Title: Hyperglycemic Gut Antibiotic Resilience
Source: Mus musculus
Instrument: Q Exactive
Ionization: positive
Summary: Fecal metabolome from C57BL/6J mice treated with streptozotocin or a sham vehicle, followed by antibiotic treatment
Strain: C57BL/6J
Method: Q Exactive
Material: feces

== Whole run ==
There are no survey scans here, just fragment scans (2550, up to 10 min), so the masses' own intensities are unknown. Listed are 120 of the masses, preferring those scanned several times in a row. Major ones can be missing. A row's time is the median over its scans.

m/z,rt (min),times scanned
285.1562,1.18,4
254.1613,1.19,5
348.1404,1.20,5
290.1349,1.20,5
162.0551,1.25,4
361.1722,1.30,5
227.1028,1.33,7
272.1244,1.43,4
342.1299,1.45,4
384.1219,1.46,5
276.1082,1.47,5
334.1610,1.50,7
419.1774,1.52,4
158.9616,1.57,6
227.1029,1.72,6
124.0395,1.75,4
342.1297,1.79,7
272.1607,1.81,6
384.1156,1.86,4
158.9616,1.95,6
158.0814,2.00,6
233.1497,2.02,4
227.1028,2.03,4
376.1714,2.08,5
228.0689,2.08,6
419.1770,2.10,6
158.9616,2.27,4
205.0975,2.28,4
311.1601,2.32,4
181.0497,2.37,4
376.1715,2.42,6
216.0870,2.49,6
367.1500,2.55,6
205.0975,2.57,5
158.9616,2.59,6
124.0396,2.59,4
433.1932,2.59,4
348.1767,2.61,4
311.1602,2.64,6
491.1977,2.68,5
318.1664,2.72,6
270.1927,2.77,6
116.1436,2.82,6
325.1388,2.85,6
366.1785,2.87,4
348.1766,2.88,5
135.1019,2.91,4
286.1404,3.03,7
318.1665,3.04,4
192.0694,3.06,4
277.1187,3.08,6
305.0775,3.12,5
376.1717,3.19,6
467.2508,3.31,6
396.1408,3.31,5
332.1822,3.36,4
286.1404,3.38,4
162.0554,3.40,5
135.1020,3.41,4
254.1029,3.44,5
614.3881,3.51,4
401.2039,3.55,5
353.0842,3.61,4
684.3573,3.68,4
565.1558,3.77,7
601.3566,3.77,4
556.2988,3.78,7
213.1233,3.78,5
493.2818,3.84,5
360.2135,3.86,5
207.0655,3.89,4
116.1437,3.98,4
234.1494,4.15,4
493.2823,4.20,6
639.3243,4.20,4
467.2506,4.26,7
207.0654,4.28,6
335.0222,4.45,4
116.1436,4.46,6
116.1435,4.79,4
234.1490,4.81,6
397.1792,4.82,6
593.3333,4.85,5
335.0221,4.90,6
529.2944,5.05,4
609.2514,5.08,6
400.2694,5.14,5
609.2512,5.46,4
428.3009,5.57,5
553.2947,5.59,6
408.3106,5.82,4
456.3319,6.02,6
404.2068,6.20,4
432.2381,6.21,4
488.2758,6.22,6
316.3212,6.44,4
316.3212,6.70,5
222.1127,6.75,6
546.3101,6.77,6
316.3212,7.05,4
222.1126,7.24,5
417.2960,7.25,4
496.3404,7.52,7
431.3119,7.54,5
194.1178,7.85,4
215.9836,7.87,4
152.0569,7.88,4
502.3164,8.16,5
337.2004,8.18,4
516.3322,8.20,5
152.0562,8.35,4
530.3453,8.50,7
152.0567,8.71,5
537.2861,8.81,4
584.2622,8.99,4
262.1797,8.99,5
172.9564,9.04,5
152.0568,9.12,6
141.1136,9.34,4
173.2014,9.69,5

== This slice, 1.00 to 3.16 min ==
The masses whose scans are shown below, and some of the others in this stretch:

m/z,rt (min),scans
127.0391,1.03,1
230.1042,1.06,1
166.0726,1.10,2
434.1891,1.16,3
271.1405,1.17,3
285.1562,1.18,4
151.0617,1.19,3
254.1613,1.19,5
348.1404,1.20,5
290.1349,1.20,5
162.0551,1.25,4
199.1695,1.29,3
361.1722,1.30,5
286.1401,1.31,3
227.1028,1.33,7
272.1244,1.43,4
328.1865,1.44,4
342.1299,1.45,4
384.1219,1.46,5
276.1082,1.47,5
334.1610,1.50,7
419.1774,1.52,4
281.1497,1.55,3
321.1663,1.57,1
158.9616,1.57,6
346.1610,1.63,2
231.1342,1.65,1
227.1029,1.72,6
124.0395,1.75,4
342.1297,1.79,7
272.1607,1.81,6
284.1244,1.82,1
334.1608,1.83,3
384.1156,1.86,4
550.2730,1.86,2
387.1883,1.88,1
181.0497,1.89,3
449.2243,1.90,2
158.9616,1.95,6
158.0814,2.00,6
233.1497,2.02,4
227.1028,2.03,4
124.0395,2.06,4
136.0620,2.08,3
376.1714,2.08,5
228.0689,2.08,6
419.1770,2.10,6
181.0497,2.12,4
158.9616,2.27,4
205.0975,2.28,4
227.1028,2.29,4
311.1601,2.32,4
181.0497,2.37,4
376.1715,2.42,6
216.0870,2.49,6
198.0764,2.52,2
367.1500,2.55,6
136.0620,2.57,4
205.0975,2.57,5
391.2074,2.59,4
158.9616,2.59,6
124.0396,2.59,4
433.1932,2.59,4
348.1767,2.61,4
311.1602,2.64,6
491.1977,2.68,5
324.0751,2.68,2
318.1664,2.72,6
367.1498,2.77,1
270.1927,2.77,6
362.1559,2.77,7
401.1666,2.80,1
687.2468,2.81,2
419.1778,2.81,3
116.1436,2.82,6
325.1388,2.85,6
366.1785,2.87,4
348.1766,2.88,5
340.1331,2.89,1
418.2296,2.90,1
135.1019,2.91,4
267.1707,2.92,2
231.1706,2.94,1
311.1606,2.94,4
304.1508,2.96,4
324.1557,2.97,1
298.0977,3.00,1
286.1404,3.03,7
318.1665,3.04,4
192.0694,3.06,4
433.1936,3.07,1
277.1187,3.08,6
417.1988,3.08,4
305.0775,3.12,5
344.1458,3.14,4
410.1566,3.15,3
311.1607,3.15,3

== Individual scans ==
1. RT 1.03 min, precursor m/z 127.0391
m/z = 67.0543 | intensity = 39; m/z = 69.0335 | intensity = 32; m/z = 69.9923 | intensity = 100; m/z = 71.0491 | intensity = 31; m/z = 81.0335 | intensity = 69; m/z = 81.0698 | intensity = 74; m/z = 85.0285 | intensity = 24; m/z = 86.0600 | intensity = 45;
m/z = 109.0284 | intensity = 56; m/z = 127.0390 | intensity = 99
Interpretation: Tentative composition C6H7O3+. (p = 0.90).
Peaks: 127.0390 precursor; 109.0284 C6H5O2+ (loss of H2O); 85.0285 C4H5O2+ (loss of C2H2O); 81.0335 C5H5O+ (loss of CH2O2); 71.0491 C4H7O+ (loss of C2O2); 69.0335 C4H5O+ (loss of C2H2O2)

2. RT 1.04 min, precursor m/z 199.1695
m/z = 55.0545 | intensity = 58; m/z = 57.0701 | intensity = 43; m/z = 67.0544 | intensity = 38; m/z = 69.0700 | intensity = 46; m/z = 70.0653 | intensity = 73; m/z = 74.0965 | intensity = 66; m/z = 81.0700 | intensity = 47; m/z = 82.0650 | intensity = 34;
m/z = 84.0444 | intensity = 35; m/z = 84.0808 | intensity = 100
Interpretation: Small ions: 81.0700 C6H9+, 69.0700 C5H9+, 67.0544 C5H7+, 57.0701 C4H9+, 55.0545 C4H7+. Formula: undetermined. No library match.

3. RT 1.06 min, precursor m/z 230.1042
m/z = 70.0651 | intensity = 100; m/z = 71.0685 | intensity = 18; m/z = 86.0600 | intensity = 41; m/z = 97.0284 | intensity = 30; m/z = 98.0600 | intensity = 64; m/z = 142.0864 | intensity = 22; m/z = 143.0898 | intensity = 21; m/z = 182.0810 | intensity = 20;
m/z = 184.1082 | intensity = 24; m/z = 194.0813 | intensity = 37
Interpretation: Small ions: 142.0864 C7H12NO2+, 98.0600 C5H8NO+, 97.0284 C5H5O2+, 86.0600 C4H8NO+, 70.0651 C4H8N+. Commonly read as 70.0651 (proline immonium), though other structures fit. Formula: undetermined. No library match.

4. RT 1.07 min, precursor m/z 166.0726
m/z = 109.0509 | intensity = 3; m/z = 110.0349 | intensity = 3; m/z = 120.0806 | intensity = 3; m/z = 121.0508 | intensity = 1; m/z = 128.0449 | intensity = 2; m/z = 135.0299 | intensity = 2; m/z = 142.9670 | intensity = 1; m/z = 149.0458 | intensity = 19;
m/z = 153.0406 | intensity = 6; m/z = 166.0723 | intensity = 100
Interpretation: Tentative composition C6H8N5O+. This spectrum alone may not be enough to confirm it. (p = 0.84).
Peaks: 166.0723 precursor; 149.0458 C6H5N4O+ (loss of NH3); 135.0299 C5H3N4O+ (loss of CH5N); 121.0508 C5H5N4+ (loss of CH3NO); 110.0349 C4H4N3O+ (loss of C2H4N2); 109.0509 C4H5N4+ (loss of C2H3NO)
Structure candidates for C6H7N5O [M+H]+, most likely first: Cn1c(=O)[nH]c2[nH]cnc2c1=N 0.13; 1-Methylguanine, Cn1c(N)nc2nc[nH]c2c1=O 0.13; 2-(methylamino)-1,7-dihydropurin-6-one, CNc1nc2nc[nH]c2c(=O)[nH]1 0.07; none of these 0.67

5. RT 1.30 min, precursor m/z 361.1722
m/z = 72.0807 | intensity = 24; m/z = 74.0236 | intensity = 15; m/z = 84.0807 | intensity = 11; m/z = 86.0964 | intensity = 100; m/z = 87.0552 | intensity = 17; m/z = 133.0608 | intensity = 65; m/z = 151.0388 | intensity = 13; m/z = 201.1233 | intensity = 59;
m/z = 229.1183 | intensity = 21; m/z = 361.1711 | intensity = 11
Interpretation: Tentatively Leu-Asn-Asp, CC(C)CC(N)C(=O)NC(CC(N)=O)C(=O)NC(CC(=O)O)C(=O)O or a related isomer (C14H24N4O7, [M+H]+). (p = 0.50).
Peaks: 361.1711 precursor; 229.1183 C10H17N2O4+; 201.1233 C9H17N2O3+; 151.0388 C8H7O3+; 133.0608 C4H9N2O3+; 87.0552 C3H7N2O+; 86.0964 C5H12N+; 84.0807 C5H10N+; 74.0236 C2H4NO2+; 72.0807 C4H10N+

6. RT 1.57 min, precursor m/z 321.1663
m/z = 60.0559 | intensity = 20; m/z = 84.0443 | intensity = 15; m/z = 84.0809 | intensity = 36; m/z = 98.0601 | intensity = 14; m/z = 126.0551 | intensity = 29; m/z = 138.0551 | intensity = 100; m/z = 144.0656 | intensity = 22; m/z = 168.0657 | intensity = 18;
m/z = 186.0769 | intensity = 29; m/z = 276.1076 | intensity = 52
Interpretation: Ion formula C13H25N2O7+; adduct and structure open. (p = 1.00). Class: Organooxygen compounds.
Peaks: 276.1076 C11H18NO7+ (loss of C2H7N); 186.0769 C8H12NO4+; 168.0657 C8H10NO3+; 144.0656 C6H10NO3+; 138.0551 C7H8NO2+; 126.0551 C6H8NO2+; 98.0601 C5H8NO+; 84.0809 C5H10N+; 84.0443 C4H6NO+

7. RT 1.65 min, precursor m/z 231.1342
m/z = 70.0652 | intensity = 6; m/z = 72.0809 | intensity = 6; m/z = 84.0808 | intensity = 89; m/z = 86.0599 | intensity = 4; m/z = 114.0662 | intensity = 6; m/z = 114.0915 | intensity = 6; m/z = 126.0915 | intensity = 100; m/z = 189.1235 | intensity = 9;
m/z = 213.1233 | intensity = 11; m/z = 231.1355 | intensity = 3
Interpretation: Ion formula C10H19N2O4+; adduct and structure open. (p = 1.00). Class: Carboxylic acids and derivatives.
Peaks: 231.1355 precursor; 213.1233 C10H17N2O3+ (loss of H2O); 189.1235 C8H17N2O3+ (loss of C2H2O); 126.0915 C7H12NO+; 114.0915 C6H12NO+; 84.0808 C5H10N+; 72.0809 C4H10N+; 70.0652 C4H8N+

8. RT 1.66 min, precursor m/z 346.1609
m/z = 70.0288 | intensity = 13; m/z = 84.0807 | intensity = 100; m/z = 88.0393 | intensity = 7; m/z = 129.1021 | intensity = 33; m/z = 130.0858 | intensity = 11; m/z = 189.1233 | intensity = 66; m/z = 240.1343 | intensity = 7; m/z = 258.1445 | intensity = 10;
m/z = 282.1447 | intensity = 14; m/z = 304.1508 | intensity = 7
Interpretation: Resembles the [M+H]+ spectrum of N5-Acetyl-N2-gamma-L-glutamyl-L-ornithine (CC(=O)NCCCC(NC(=O)CCC(N)C(=O)O)C(=O)O, m/z 304.1503); the precursor differs by +C2H2O. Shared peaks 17, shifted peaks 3. Likely C14H23N3O7, observed as [M+H]+. The scaffold is a hypothesis.
Peaks: 304.1508 C12H22N3O6+ (loss of C2H2O); 282.1447 C13H20N3O4+ (loss of CH2O2 + H2O); 258.1445 C11H20N3O4+ (loss of C3H4O3); 240.1343 C11H18N3O3+; 189.1233 C8H17N2O3+; 130.0858 C6H12NO2+; 129.1021 C6H13N2O+; 88.0393 C3H6NO2+; 84.0807 C5H10N+; 70.0288 C3H4NO+

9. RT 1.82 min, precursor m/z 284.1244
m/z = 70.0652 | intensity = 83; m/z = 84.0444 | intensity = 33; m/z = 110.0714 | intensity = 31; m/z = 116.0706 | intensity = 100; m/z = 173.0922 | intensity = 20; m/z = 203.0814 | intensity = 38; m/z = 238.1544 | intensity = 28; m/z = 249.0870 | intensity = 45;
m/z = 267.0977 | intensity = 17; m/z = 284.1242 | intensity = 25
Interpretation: C12H18N3O5+; most likely C12H17N3O5 as [M+H]+. No structure assigned. (p = 0.90).
Peaks: 284.1242 precursor; 267.0977 C12H15N2O5+ (loss of NH3); 249.0870 C12H13N2O4+ (loss of H2O + NH3); 203.0814 C11H11N2O2+; 173.0922 C7H13N2O3+; 116.0706 C5H10NO2+; 110.0714 C5H8N3+; 84.0444 C4H6NO+; 70.0652 C4H8N+
Structure candidates, most likely first: O=C1CCC(C(=O)NCC(=O)N2CCCC2C(=O)O)N1 as [M+H]+ 0.48; Glu-Gly-Pro, NC(CCC(=O)O)C(=O)NCC(=O)N1CCCC1C(=O)O as [M+H-H2O]+ 0.07; Cyclopetide 2, O=C(O)CCC1N=C(O)C2CCCN2C(=O)CN=C1O as [M+H]+ 0.05; none of these 0.40

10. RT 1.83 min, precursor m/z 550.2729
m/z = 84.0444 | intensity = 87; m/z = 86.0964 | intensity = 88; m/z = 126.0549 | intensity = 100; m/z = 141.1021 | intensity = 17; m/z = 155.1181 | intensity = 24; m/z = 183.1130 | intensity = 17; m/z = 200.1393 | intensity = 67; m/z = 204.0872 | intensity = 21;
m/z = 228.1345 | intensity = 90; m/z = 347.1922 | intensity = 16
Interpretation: C22H40N5O11+; most likely C22H39N5O11 as [M+H]+. No structure assigned. (p = 0.98).
Peaks: 347.1922 C14H27N4O6+; 228.1345 C10H18N3O3+; 200.1393 C9H18N3O2+; 183.1130 C9H15N2O2+; 155.1181 C8H15N2O+; 141.1021 C7H13N2O+; 126.0549 C6H8NO2+; 86.0964 C5H12N+; 84.0444 C4H6NO+
Structure candidates for C22H39N5O11 [M+H]+, most likely first: CCC(C)C(NC(=O)C(N)CC(=O)NC1OC(CO)C(O)C(O)C1NC(C)=O)C(=O)NC(C(=O)O)C(C)O (in silico) 0.08; CCC(C)C(NC(=O)C(N)CC(N)=O)C(=O)NC(C(=O)O)C(C)OC1OC(CO)C(O)C(O)C1NC(C)=O (in silico) 0.03; none of these 0.89

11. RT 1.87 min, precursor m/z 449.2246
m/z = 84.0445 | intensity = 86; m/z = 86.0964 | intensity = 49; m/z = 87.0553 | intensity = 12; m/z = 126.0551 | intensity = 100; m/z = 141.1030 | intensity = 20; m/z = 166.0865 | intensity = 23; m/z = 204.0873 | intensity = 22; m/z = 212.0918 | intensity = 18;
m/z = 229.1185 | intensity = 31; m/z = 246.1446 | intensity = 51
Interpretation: C18H33N4O9+; most likely C18H32N4O9 as [M+H]+. No structure assigned. (p = 0.99).
Peaks: 246.1446 C10H20N3O4+; 229.1185 C10H17N2O4+; 212.0918 C10H14NO4+; 204.0873 C8H14NO5+; 166.0865 C9H12NO2+; 141.1030 C7H13N2O+; 126.0551 C6H8NO2+; 87.0553 C3H7N2O+; 86.0964 C5H12N+; 84.0445 C4H6NO+
Structure candidates for C18H32N4O9 [M+H]+, most likely first: CCC(C)C(NC(=O)C(N)CC(=O)NC1OC(CO)C(O)C(O)C1NC(C)=O)C(=O)O (in silico) 0.09; CC(=O)NC1C(NC(=O)CC(N)C(=O)NC(CC(C)C)C(=O)O)OC(CO)C(O)C1O (in silico) 0.03; none of these 0.88

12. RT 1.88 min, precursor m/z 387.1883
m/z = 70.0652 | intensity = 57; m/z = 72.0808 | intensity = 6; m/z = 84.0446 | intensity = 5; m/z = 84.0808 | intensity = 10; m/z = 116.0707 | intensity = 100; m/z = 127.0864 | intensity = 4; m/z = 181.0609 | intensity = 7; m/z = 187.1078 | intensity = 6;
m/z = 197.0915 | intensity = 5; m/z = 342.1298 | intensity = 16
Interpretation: C16H27N4O7+; most likely C16H26N4O7 as [M+H]+. No structure assigned. (p = 0.87).
Peaks: 342.1298 C14H20N3O7+ (loss of C2H7N); 197.0915 C9H13N2O3+; 187.1078 C8H15N2O3+; 181.0609 C8H9N2O3+; 127.0864 C6H11N2O+; 116.0707 C5H10NO2+; 84.0808 C5H10N+; 84.0446 C4H6NO+; 72.0808 C4H10N+; 70.0652 C4H8N+
Structure candidates for C16H26N4O7 [M+H]+, most likely first: CC(C)C(NC(=O)C(CC(=O)O)NC(=O)CN)C(=O)N1CCCC1C(=O)O (in silico) 0.14; none of these 0.86

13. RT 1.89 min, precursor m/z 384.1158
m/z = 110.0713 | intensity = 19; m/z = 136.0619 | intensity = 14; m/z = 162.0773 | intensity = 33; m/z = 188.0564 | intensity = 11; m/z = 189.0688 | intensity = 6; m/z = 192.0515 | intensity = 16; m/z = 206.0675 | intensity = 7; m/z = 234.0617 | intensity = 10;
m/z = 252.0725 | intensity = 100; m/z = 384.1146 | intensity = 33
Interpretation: Level 3: C14H17N5O8 | [M+H]+ | S-N6-succinyladenosine or isomer | C(O)C1OC(n2cnc3c(NC(CC(=O)O)C(=O)O)ncnc32)C(O)C1O. Compound class: Nucleosides, nucleotides, and analogues > Purine nucleosides.
Peaks: 384.1146 precursor; 252.0725 C9H10N5O4+; 206.0675 C8H8N5O2+; 192.0515 C7H6N5O2+; 188.0564 C8H6N5O+; 162.0773 C7H8N5+; 136.0619 C5H6N5+

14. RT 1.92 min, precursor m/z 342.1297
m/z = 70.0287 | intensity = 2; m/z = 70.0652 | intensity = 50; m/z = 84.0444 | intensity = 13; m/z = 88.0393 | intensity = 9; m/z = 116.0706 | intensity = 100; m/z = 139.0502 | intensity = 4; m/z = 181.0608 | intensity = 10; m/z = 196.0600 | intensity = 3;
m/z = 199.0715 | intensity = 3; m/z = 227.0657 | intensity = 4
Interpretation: Ion formula C14H20N3O7+; adduct and structure open. (p = 1.00).
Peaks: 227.0657 C9H11N2O5+; 181.0608 C8H9N2O3+; 116.0706 C5H10NO2+; 88.0393 C3H6NO2+; 84.0444 C4H6NO+; 70.0652 C4H8N+

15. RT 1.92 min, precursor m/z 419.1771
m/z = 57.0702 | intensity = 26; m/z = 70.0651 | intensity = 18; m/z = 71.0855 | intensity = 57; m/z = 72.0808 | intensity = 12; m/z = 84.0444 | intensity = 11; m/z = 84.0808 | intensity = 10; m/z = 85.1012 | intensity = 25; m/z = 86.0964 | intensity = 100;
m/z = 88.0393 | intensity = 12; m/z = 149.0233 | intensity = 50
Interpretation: C16H27N4O9+; most likely C16H26N4O9 as [M+H]+. No structure assigned. (p = 0.90). Class: Polypeptides.
Peaks: 149.0233 C8H5O3+; 88.0393 C3H6NO2+; 86.0964 C5H12N+; 85.1012 C6H13+; 84.0808 C5H10N+; 84.0444 C4H6NO+; 72.0808 C4H10N+; 71.0855 C5H11+; 70.0651 C4H8N+; 57.0702 C4H9+

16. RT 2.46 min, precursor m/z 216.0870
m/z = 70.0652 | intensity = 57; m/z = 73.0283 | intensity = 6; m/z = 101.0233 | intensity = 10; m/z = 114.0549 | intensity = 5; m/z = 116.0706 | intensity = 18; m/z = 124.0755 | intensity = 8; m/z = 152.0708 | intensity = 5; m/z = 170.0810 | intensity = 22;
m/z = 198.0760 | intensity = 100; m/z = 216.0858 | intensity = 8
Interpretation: [M+H]+ of C9H13NO5, probably Succinyl-L-proline, O=C(O)CCC(=O)N1CCCC1C(=O)O. (p = 0.78). Class: Carboxylic acids and derivatives.
Peaks: 216.0858 precursor; 198.0760 C9H12NO4+ (loss of H2O); 170.0810 C8H12NO3+ (loss of CH2O2); 152.0708 C8H10NO2+ (loss of CH2O2 + H2O); 124.0755 C7H10NO+ (loss of C2H4O4); 116.0706 C5H10NO2+ (piece *N1CCCC1C(=O)O); 114.0549 C5H8NO2+ (piece *N1CCCC1C(=O)O); 101.0233 C4H5O3+ (piece *C(=O)CCC(=O)O); 73.0283 C3H5O2+; 70.0652 C4H8N+ pyrrolinium (proline/pyrrolidine immonium)
Structure candidates for C9H13NO5 [M+H]+, most likely first: Succinyl-L-proline, O=C(O)CCC(=O)N1CCCC1C(=O)O 0.78; none of these 0.22

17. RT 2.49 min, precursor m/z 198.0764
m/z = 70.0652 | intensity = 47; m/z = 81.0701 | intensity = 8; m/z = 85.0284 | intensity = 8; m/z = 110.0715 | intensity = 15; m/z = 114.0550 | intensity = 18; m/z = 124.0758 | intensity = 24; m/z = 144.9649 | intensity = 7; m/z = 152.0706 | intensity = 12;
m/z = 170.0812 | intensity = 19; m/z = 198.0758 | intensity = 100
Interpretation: Appears at about the same time as scan 16, and together they fit one molecule, C9H13NO5, as [M+H]+ there and [M+H-H2O]+ here. The ion is then C9H12NO4+.
Peaks: 198.0758 precursor; 170.0812 C8H12NO3+ (loss of CO); 152.0706 C8H10NO2+ (loss of CH2O2); 124.0758 C7H10NO+ (loss of C2H2O3); 114.0550 C5H8NO2+ (loss of C4H4O2); 85.0284 C4H5O2+; 81.0701 C6H9+; 70.0652 C4H8N+

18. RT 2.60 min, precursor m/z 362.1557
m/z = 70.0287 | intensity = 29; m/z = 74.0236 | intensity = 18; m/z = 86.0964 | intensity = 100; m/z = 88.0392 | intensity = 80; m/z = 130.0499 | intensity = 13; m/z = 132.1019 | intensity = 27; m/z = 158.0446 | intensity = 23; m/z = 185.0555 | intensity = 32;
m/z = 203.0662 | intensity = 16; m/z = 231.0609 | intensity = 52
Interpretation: C14H24N3O8+; most likely C14H23N3O8 as [M+H]+. No structure assigned. (p = 0.99).
Peaks: 231.0609 C8H11N2O6+; 203.0662 C7H11N2O5+; 185.0555 C7H9N2O4+; 158.0446 C6H8NO4+; 132.1019 C6H14NO2+; 130.0499 C5H8NO3+; 88.0392 C3H6NO2+; 86.0964 C5H12N+; 74.0236 C2H4NO2+; 70.0287 C3H4NO+
Structure candidates for C14H23N3O8 [M+H]+, most likely first: Asp-Asp-Ile, CCC(C)C(NC(=O)C(CC(=O)O)NC(=O)C(N)CC(=O)O)C(=O)O 0.12; Asp-Asp-Leu, CC(C)CC(NC(=O)C(CC(=O)O)NC(=O)C(N)CC(=O)O)C(=O)O 0.11; none of these 0.77

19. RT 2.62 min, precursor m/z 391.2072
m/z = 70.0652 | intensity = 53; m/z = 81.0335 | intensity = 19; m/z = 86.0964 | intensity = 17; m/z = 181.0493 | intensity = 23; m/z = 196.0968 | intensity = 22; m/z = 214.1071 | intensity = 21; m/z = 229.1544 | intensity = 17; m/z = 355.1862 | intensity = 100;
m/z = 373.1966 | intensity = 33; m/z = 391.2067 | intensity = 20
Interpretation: C17H31N2O8+; most likely C17H30N2O8 as [M+H]+. No structure assigned. (p = 0.99). Class: Carboxylic acids and derivatives.
Peaks: 391.2067 precursor; 373.1966 C17H29N2O7+ (loss of H2O); 355.1862 C17H27N2O6+ (loss of 2 H2O); 229.1544 C11H21N2O3+; 214.1071 C10H16NO4+; 196.0968 C10H14NO3+; 181.0493 C9H9O4+; 86.0964 C5H12N+; 81.0335 C5H5O+; 70.0652 C4H8N+
Structure candidates for C17H30N2O8 [M+H]+, most likely first: CC(C)CC(NC(=O)C1CCCN1CC(=O)C(O)C(O)C(O)CO)C(=O)O (in silico) 0.06; CCC(C)C(NC(=O)C1CCCN1CC(=O)C(O)C(O)C(O)CO)C(=O)O (in silico) 0.05; none of these 0.89

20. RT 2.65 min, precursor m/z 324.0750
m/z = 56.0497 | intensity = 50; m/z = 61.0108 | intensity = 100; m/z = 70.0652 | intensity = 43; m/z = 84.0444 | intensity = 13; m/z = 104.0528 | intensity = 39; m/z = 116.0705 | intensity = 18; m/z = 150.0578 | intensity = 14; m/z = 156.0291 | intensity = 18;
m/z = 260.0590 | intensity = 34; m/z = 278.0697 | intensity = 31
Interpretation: C11H18NO8S+; most likely C11H17NO8S as [M+H]+. No structure assigned. (p = 0.99). Class: Carboxylic acids and derivatives.
Peaks: 278.0697 C10H16NO6S+ (loss of CH2O2); 260.0590 C10H14NO5S+ (loss of CH2O2 + H2O); 156.0291 C6H6NO4+; 150.0578 C5H12NO2S+; 116.0705 C5H10NO2+; 104.0528 C4H10NS+; 84.0444 C4H6NO+; 70.0652 C4H8N+; 61.0108 C2H5S+; 56.0497 C3H6N+
Structure candidates for C11H17NO8S [M+H]+, most likely first: CSCCC(NC(=O)CC(O)(CC(=O)O)C(=O)O)C(=O)O 0.20; CSCCC(NC(=O)C(O)(CC(=O)O)CC(=O)O)C(=O)O 0.15; CSCCC(N)C(=O)OC(=O)CC(O)(CC(=O)O)C(=O)O 0.03; none of these 0.62

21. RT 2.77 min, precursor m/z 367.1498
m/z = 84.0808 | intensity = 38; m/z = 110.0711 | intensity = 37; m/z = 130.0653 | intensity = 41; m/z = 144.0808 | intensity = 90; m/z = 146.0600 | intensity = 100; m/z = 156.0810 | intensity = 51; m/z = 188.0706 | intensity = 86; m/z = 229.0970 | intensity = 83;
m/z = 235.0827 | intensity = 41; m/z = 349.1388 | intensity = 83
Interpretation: C17H22N2O7, [M+H]+: 1-beta-D-Glucopyranosyl-L-tryptophan or an isomer (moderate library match). NC(Cc1cn(C2OC(CO)C(O)C(O)C2O)c2ccccc12)C(=O)O. (Nucleosides, nucleotides, and analogues > Nucleoside and nucleotide analogues).
Peaks: 229.0970 C13H13N2O2+; 188.0706 C11H10NO2+; 156.0810 C11H10N+; 146.0600 C9H8NO+; 144.0808 C10H10N+; 130.0653 C9H8N+

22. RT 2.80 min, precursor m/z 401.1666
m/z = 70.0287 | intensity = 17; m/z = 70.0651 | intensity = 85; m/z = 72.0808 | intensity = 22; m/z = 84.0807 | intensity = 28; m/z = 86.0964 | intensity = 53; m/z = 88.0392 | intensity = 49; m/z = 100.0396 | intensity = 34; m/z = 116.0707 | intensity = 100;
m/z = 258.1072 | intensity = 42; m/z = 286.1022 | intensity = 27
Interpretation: C16H25N4O8+; most likely C16H24N4O8 as [M+H]+. No structure assigned. (p = 0.99). Class: Polypeptides.
Peaks: 116.0707 C5H10NO2+; 100.0396 C4H6NO2+; 88.0392 C3H6NO2+; 86.0964 C5H12N+; 84.0807 C5H10N+; 72.0808 C4H10N+; 70.0651 C4H8N+; 70.0287 C3H4NO+
Structure candidates for C16H24N4O8 [M+H]+, most likely first: CC(=O)NCC(=O)NC(CC(=O)O)C(=O)NC(C)C(=O)N1CCCC1C(=O)O (in silico) 0.17; none of these 0.83

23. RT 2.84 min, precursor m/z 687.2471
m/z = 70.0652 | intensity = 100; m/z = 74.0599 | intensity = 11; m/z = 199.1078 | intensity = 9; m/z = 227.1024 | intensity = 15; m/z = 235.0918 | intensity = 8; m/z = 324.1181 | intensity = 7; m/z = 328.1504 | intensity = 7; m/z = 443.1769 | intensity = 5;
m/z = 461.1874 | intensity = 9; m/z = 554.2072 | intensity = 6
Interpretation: C27H39N6O15+; most likely C27H38N6O15 as [M+H]+. No structure assigned. (p = 0.98). Class: Peptidomimetics.
Peaks: 328.1504 C14H22N3O6+; 324.1181 C14H18N3O6+; 235.0918 C8H15N2O6+; 227.1024 C10H15N2O4+; 199.1078 C9H15N2O3+; 74.0599 C3H8NO+; 70.0652 C4H8N+
Structure candidates for C27H38N6O15 [M+H]+, most likely first: CC(O)C(NC(=O)C(CCC(=O)O)NC(=O)C1CCCN1C(=O)C(CC(=O)O)NC(=O)C1CCC(=O)N1)C(=O)NC(CC(=O)O)C(=O)O (in silico) 0.20; none of these 0.80

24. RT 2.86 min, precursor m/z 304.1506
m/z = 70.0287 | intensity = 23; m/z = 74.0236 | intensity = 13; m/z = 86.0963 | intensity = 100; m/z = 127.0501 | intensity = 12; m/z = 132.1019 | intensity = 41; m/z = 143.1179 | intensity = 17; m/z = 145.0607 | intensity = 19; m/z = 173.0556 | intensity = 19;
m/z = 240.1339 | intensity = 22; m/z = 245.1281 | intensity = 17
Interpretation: C12H22N3O6+; most likely C12H21N3O6 as [M+H]+. No structure assigned. (p = 0.99).
Peaks: 240.1339 C11H18N3O3+ (loss of CH2O2 + H2O); 173.0556 C6H9N2O4+; 145.0607 C5H9N2O3+; 143.1179 C7H15N2O+; 132.1019 C6H14NO2+; 127.0501 C5H7N2O2+; 86.0963 C5H12N+; 74.0236 C2H4NO2+; 70.0287 C3H4NO+

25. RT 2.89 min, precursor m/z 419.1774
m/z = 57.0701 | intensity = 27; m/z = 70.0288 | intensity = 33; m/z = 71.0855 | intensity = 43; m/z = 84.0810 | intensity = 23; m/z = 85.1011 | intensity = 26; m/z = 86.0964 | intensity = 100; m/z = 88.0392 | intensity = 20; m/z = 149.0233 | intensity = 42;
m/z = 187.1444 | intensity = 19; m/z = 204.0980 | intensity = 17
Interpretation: C16H27N4O9+; most likely C16H26N4O9 as [M+H]+. No structure assigned. (p = 0.89). Class: Polypeptides.
Peaks: 204.0980 C7H14N3O4+; 187.1444 C9H19N2O2+; 149.0233 C8H5O3+; 88.0392 C3H6NO2+; 86.0964 C5H12N+; 85.1011 C6H13+; 84.0810 C5H10N+; 71.0855 C5H11+; 70.0288 C3H4NO+; 57.0701 C4H9+

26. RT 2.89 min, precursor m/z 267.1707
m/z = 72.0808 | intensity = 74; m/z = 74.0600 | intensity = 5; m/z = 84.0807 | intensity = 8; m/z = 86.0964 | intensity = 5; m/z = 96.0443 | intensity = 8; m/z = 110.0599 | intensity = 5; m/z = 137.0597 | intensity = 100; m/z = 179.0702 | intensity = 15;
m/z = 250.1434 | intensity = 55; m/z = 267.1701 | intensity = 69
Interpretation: Ion formula C14H23N2O3+; adduct and structure open. (p = 1.00). Class: Phenols.
Peaks: 267.1701 precursor; 250.1434 C14H20NO3+ (loss of NH3); 179.0702 C10H11O3+ (loss of C4H12N2); 137.0597 C8H9O2+; 110.0599 C6H8NO+; 96.0443 C5H6NO+; 86.0964 C5H12N+; 84.0807 C5H10N+; 74.0600 C3H8NO+; 72.0808 C4H10N+

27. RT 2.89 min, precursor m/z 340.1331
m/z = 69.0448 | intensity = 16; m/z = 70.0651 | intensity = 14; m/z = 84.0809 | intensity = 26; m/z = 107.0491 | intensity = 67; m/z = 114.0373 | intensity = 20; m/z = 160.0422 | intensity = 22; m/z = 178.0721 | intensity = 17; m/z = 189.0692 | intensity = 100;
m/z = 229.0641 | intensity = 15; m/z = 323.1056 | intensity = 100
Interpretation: Ion formula C15H22N3O4S+; adduct and structure open. (p = 0.93). Class: Carboxylic acids and derivatives.
Peaks: 323.1056 C15H19N2O4S+ (loss of NH3); 229.0641 C9H13N2O3S+; 189.0692 C7H13N2O2S+; 160.0422 C6H10NO2S+; 114.0373 C5H8NS+; 107.0491 C7H7O+; 84.0809 C5H10N+; 70.0651 C4H8N+; 69.0448 C3H5N2+

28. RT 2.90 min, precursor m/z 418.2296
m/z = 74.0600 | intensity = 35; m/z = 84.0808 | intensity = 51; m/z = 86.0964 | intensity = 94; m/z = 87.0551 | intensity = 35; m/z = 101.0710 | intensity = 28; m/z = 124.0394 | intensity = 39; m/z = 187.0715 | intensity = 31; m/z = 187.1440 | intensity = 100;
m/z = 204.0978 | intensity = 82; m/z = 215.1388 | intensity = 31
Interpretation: C17H32N5O7+; most likely C17H31N5O7 as [M+H]+. No structure assigned. (p = 0.97). Class: Polypeptides.
Peaks: 215.1388 C10H19N2O3+; 204.0978 C7H14N3O4+; 187.1440 C9H19N2O2+; 187.0715 C7H11N2O4+; 124.0394 C6H6NO2+; 101.0710 C4H9N2O+; 87.0551 C3H7N2O+; 86.0964 C5H12N+; 84.0808 C5H10N+; 74.0600 C3H8NO+
Structure candidates for C17H31N5O7 [M+H]+, most likely first: CC(C)CC(NC(=O)C(N)C(C)O)C(=O)NC(CC(N)=O)C(=O)NC(C)C(=O)O (in silico) 0.10; CCC(C)C(NC(=O)C(N)C(C)O)C(=O)NC(CC(N)=O)C(=O)NC(C)C(=O)O (in silico) 0.04; none of these 0.86

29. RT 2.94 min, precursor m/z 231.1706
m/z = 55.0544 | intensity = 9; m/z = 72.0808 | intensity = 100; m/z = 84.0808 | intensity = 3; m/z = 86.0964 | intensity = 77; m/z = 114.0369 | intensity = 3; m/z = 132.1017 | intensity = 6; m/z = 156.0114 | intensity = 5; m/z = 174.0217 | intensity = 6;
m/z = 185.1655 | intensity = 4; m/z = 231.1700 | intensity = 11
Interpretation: Level 3: C11H22N2O3 | [M+H]+ | ValylIsoleucine or isomer | C(C)(CC)C(NC(=O)C(N)C(C)C)C(=O)O. (Organic acids and derivatives > Carboxylic acids and derivatives).
Peaks: 231.1700 precursor; 185.1655 C10H21N2O+ (loss of CH2O2); 132.1017 C6H14NO2+ (loss of C5H9NO); 86.0964 C5H12N+; 84.0808 C5H10N+; 72.0808 C4H10N+; 55.0544 C4H7+

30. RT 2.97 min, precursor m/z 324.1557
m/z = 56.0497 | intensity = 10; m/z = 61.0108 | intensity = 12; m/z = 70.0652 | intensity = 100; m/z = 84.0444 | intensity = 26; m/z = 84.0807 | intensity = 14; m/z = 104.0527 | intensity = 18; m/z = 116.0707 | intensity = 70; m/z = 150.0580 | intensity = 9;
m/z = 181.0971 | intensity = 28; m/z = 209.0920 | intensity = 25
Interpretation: C15H22N3O5+; most likely C15H21N3O5 as [M+H]+. No structure assigned. (p = 0.80).
Peaks: 209.0920 C10H13N2O3+; 181.0971 C9H13N2O2+; 116.0707 C5H10NO2+; 84.0807 C5H10N+; 84.0444 C4H6NO+; 70.0652 C4H8N+; 56.0497 C3H6N+
Structure candidates for C15H21N3O5 [M+H]+, most likely first: O=C1CCC(C(=O)N2CCCC2C(=O)N2CCCC2C(=O)O)N1 (in silico) 0.17; none of these 0.83

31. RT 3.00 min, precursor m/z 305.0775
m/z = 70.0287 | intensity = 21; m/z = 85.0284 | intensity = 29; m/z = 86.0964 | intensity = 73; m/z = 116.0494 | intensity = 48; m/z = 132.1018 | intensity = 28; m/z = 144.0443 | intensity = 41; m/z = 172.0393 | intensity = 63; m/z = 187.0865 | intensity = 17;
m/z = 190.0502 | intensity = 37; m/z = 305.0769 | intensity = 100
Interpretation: C14H13N2O6+; most likely C14H12N2O6 as [M+H]+. No structure assigned. (p = 0.97). Class: Carboxylic acids and derivatives.
Peaks: 305.0769 precursor; 190.0502 C10H8NO3+; 187.0865 C11H11N2O+; 172.0393 C10H6NO2+; 144.0443 C9H6NO+; 116.0494 C8H6N+; 85.0284 C4H5O2+; 70.0287 C3H4NO+

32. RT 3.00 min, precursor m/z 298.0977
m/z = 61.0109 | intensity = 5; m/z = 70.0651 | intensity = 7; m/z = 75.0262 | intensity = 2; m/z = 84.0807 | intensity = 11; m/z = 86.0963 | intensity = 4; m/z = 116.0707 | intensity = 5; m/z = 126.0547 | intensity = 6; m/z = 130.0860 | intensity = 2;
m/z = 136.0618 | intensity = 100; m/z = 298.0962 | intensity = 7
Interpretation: Tentative: 5'-methylthioadenosine (C11H15N5O3S, [M+H]+), CSCC1OC(n2cnc3c(N)ncnc32)C(O)C1O, or a close isomer. Class: 5-deoxyribonucleosides.
Peaks: 298.0962 precursor; 136.0618 C5H6N5+; 75.0262 C3H7S+; 61.0109 C2H5S+

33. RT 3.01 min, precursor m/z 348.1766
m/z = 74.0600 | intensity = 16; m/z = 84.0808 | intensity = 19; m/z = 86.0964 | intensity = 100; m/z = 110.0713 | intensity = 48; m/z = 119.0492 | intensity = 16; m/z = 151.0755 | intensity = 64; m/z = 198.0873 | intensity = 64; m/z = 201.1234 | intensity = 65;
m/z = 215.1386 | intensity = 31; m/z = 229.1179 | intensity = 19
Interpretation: C14H26N3O7+; most likely C14H25N3O7 as [M+H]+. No structure assigned. (p = 0.95). Class: Polypeptides.
Peaks: 229.1179 C10H17N2O4+; 215.1386 C10H19N2O3+; 201.1234 C9H17N2O3+; 198.0873 C8H12N3O3+; 151.0755 C9H11O2+; 119.0492 C8H7O+; 110.0713 C5H8N3+; 86.0964 C5H12N+; 84.0808 C5H10N+; 74.0600 C3H8NO+

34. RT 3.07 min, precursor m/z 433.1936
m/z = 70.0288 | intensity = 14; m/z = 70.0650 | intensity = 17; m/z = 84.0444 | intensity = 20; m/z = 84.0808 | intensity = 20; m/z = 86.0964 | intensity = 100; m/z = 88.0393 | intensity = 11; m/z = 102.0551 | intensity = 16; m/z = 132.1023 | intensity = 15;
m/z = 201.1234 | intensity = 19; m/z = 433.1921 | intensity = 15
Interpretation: C17H29N4O9+; most likely C17H28N4O9 as [M+H]+. No structure assigned. (p = 0.96). Class: Polypeptides.
Peaks: 433.1921 precursor; 201.1234 C9H17N2O3+; 132.1023 C6H14NO2+; 102.0551 C4H8NO2+; 88.0393 C3H6NO2+; 86.0964 C5H12N+; 84.0808 C5H10N+; 84.0444 C4H6NO+; 70.0650 C4H8N+; 70.0288 C3H4NO+

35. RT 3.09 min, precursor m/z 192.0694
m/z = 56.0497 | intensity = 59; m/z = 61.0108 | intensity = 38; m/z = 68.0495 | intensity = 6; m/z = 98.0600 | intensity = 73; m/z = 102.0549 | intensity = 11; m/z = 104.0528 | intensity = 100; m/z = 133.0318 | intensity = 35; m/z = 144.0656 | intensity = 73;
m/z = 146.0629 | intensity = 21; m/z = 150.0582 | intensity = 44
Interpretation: [M+H]+ of N-acetyl-dl-methionine (C7H13NO3S); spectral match. OC(=O)C(CCSC)NC(C)=O The spectrum does not separate it from CCCC(=O)NC(CS)C(=O)O. (Organic acids and derivatives > Carboxylic acids and derivatives).
Peaks: 150.0582 C5H12NO2S+ (loss of C2H2O); 146.0629 C6H12NOS+ (loss of CH2O2); 144.0656 C6H10NO3+ (loss of CH4S); 133.0318 C5H9O2S+ (loss of C2H5NO); 104.0528 C4H10NS+ (loss of C3H4O3); 102.0549 C4H8NO2+ (loss of C3H6OS); 98.0600 C5H8NO+ (loss of C2H6O2S); 68.0495 C4H6N+; 61.0108 C2H5S+; 56.0497 C3H6N+

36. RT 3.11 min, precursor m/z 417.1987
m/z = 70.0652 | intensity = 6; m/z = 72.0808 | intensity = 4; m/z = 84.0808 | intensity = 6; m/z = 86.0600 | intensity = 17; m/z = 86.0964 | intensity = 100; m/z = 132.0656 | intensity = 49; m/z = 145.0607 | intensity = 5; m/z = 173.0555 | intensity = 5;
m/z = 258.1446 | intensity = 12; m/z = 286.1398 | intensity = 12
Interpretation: C17H29N4O8+; most likely C17H28N4O8 as [M+H]+. No structure assigned. (p = 0.91).
Peaks: 286.1398 C12H20N3O5+; 258.1446 C11H20N3O4+; 173.0555 C6H9N2O4+; 145.0607 C5H9N2O3+; 132.0656 C5H10NO3+; 86.0964 C5H12N+; 86.0600 C4H8NO+; 84.0808 C5H10N+; 72.0808 C4H10N+; 70.0652 C4H8N+

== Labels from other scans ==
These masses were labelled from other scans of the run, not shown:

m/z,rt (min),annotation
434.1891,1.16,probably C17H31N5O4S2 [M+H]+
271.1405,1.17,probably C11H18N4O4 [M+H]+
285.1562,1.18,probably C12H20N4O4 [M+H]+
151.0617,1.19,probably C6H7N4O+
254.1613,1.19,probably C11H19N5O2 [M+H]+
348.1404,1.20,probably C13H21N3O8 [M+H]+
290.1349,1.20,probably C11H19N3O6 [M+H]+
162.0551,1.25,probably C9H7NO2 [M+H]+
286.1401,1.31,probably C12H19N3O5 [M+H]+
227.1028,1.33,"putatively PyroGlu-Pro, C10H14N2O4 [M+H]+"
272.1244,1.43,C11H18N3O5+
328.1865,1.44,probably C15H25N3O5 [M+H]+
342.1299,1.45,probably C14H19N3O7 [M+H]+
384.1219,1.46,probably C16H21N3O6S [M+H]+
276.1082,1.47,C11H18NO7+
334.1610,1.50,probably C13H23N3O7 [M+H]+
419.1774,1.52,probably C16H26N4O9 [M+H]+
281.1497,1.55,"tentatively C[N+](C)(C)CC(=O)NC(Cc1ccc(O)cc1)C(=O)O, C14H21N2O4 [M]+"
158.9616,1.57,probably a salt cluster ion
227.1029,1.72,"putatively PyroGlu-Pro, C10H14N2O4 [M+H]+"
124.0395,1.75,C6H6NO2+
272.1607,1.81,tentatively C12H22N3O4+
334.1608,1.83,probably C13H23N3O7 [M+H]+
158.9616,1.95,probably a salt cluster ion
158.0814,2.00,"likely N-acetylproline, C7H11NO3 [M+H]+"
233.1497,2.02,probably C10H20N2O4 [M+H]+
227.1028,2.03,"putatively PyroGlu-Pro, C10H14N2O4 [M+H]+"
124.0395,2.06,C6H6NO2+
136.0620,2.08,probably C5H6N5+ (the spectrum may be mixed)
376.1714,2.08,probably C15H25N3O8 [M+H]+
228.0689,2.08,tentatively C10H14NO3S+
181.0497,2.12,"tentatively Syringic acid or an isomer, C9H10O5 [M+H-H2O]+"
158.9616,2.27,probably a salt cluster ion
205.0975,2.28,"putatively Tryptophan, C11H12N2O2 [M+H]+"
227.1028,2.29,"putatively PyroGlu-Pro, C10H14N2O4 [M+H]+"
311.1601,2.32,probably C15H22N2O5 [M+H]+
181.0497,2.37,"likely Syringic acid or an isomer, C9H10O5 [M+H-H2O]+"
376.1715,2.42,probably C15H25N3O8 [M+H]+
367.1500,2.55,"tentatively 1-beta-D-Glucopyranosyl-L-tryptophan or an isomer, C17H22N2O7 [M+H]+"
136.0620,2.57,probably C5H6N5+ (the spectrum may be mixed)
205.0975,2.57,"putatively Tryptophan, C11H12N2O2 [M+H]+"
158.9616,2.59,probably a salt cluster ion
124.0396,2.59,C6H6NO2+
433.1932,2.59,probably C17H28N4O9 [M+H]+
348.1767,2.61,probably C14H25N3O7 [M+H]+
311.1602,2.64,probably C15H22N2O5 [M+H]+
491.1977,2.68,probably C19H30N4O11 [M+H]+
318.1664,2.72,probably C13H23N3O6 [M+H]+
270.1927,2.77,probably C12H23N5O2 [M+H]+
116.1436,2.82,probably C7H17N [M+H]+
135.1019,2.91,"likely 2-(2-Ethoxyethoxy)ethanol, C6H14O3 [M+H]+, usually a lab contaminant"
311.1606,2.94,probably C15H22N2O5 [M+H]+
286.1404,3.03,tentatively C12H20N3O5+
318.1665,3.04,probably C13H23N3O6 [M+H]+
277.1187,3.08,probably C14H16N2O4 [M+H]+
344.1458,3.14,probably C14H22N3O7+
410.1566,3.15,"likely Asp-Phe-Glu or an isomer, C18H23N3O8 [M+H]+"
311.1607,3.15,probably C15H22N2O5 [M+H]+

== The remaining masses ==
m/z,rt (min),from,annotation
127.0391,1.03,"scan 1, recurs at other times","tentatively C6H7O3+ (perhaps background, or a peak's tail)"
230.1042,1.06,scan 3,not assigned
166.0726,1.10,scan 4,tentatively C6H8N5O+
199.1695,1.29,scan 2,not assigned
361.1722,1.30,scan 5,"tentatively Leu-Asn-Asp or an isomer, C14H24N4O7 [M+H]+"
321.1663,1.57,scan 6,C13H25N2O7+
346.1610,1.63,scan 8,probably C14H23N3O7 [M+H]+
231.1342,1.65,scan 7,C10H19N2O4+
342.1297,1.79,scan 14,C14H20N3O7+
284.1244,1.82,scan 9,probably C12H17N3O5 [M+H]+
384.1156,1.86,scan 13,"tentatively S-N6-succinyladenosine or an isomer, C14H17N5O8 [M+H]+"
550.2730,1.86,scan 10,probably C22H39N5O11 [M+H]+
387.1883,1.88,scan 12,probably C16H26N4O7 [M+H]+
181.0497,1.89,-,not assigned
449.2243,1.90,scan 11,probably C18H32N4O9 [M+H]+
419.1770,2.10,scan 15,probably C16H26N4O9 [M+H]+
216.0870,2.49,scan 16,"likely Succinyl-L-proline, C9H13NO5 [M+H]+"
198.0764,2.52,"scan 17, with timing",probably [M+H-H2O]+ of the molecule that gives 216.0870 (likely Succinyl-L-proline)
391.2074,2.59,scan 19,probably C17H30N2O8 [M+H]+
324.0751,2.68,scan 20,probably C11H17NO8S [M+H]+
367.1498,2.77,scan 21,"tentatively 1-beta-D-Glucopyranosyl-L-tryptophan or an isomer, C17H22N2O7 [M+H]+"
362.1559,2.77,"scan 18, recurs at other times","probably C14H23N3O8 [M+H]+ (perhaps background, or a peak's tail)"
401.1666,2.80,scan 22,probably C16H24N4O8 [M+H]+
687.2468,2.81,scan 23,probably C27H38N6O15 [M+H]+
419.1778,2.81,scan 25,probably C16H26N4O9 [M+H]+
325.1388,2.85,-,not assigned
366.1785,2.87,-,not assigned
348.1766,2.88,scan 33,probably C14H25N3O7 [M+H]+
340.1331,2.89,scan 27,C15H22N3O4S+
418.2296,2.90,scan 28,probably C17H31N5O7 [M+H]+
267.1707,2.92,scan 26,C14H23N2O3+
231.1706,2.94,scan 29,"tentatively ValylIsoleucine or an isomer, C11H22N2O3 [M+H]+"
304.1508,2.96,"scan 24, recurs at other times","probably C12H21N3O6 [M+H]+ (perhaps background, or a peak's tail)"
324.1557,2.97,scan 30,probably C15H21N3O5 [M+H]+
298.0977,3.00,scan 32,"tentatively 5'-methylthioadenosine or an isomer, C11H15N5O3S [M+H]+"
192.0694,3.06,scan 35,"putatively N-acetyl-dl-methionine or an isomer, C7H13NO3S [M+H]+"
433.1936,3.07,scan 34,probably C17H28N4O9 [M+H]+
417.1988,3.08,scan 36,probably C17H28N4O8 [M+H]+
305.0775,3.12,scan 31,probably C14H12N2O6 [M+H]+

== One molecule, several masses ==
- At 2.49 min, 2 masses probably come from one molecule, likely Succinyl-L-proline (C9H13NO5): 216.0870 [M+H]+ and 198.0764 [M+H-H2O]+.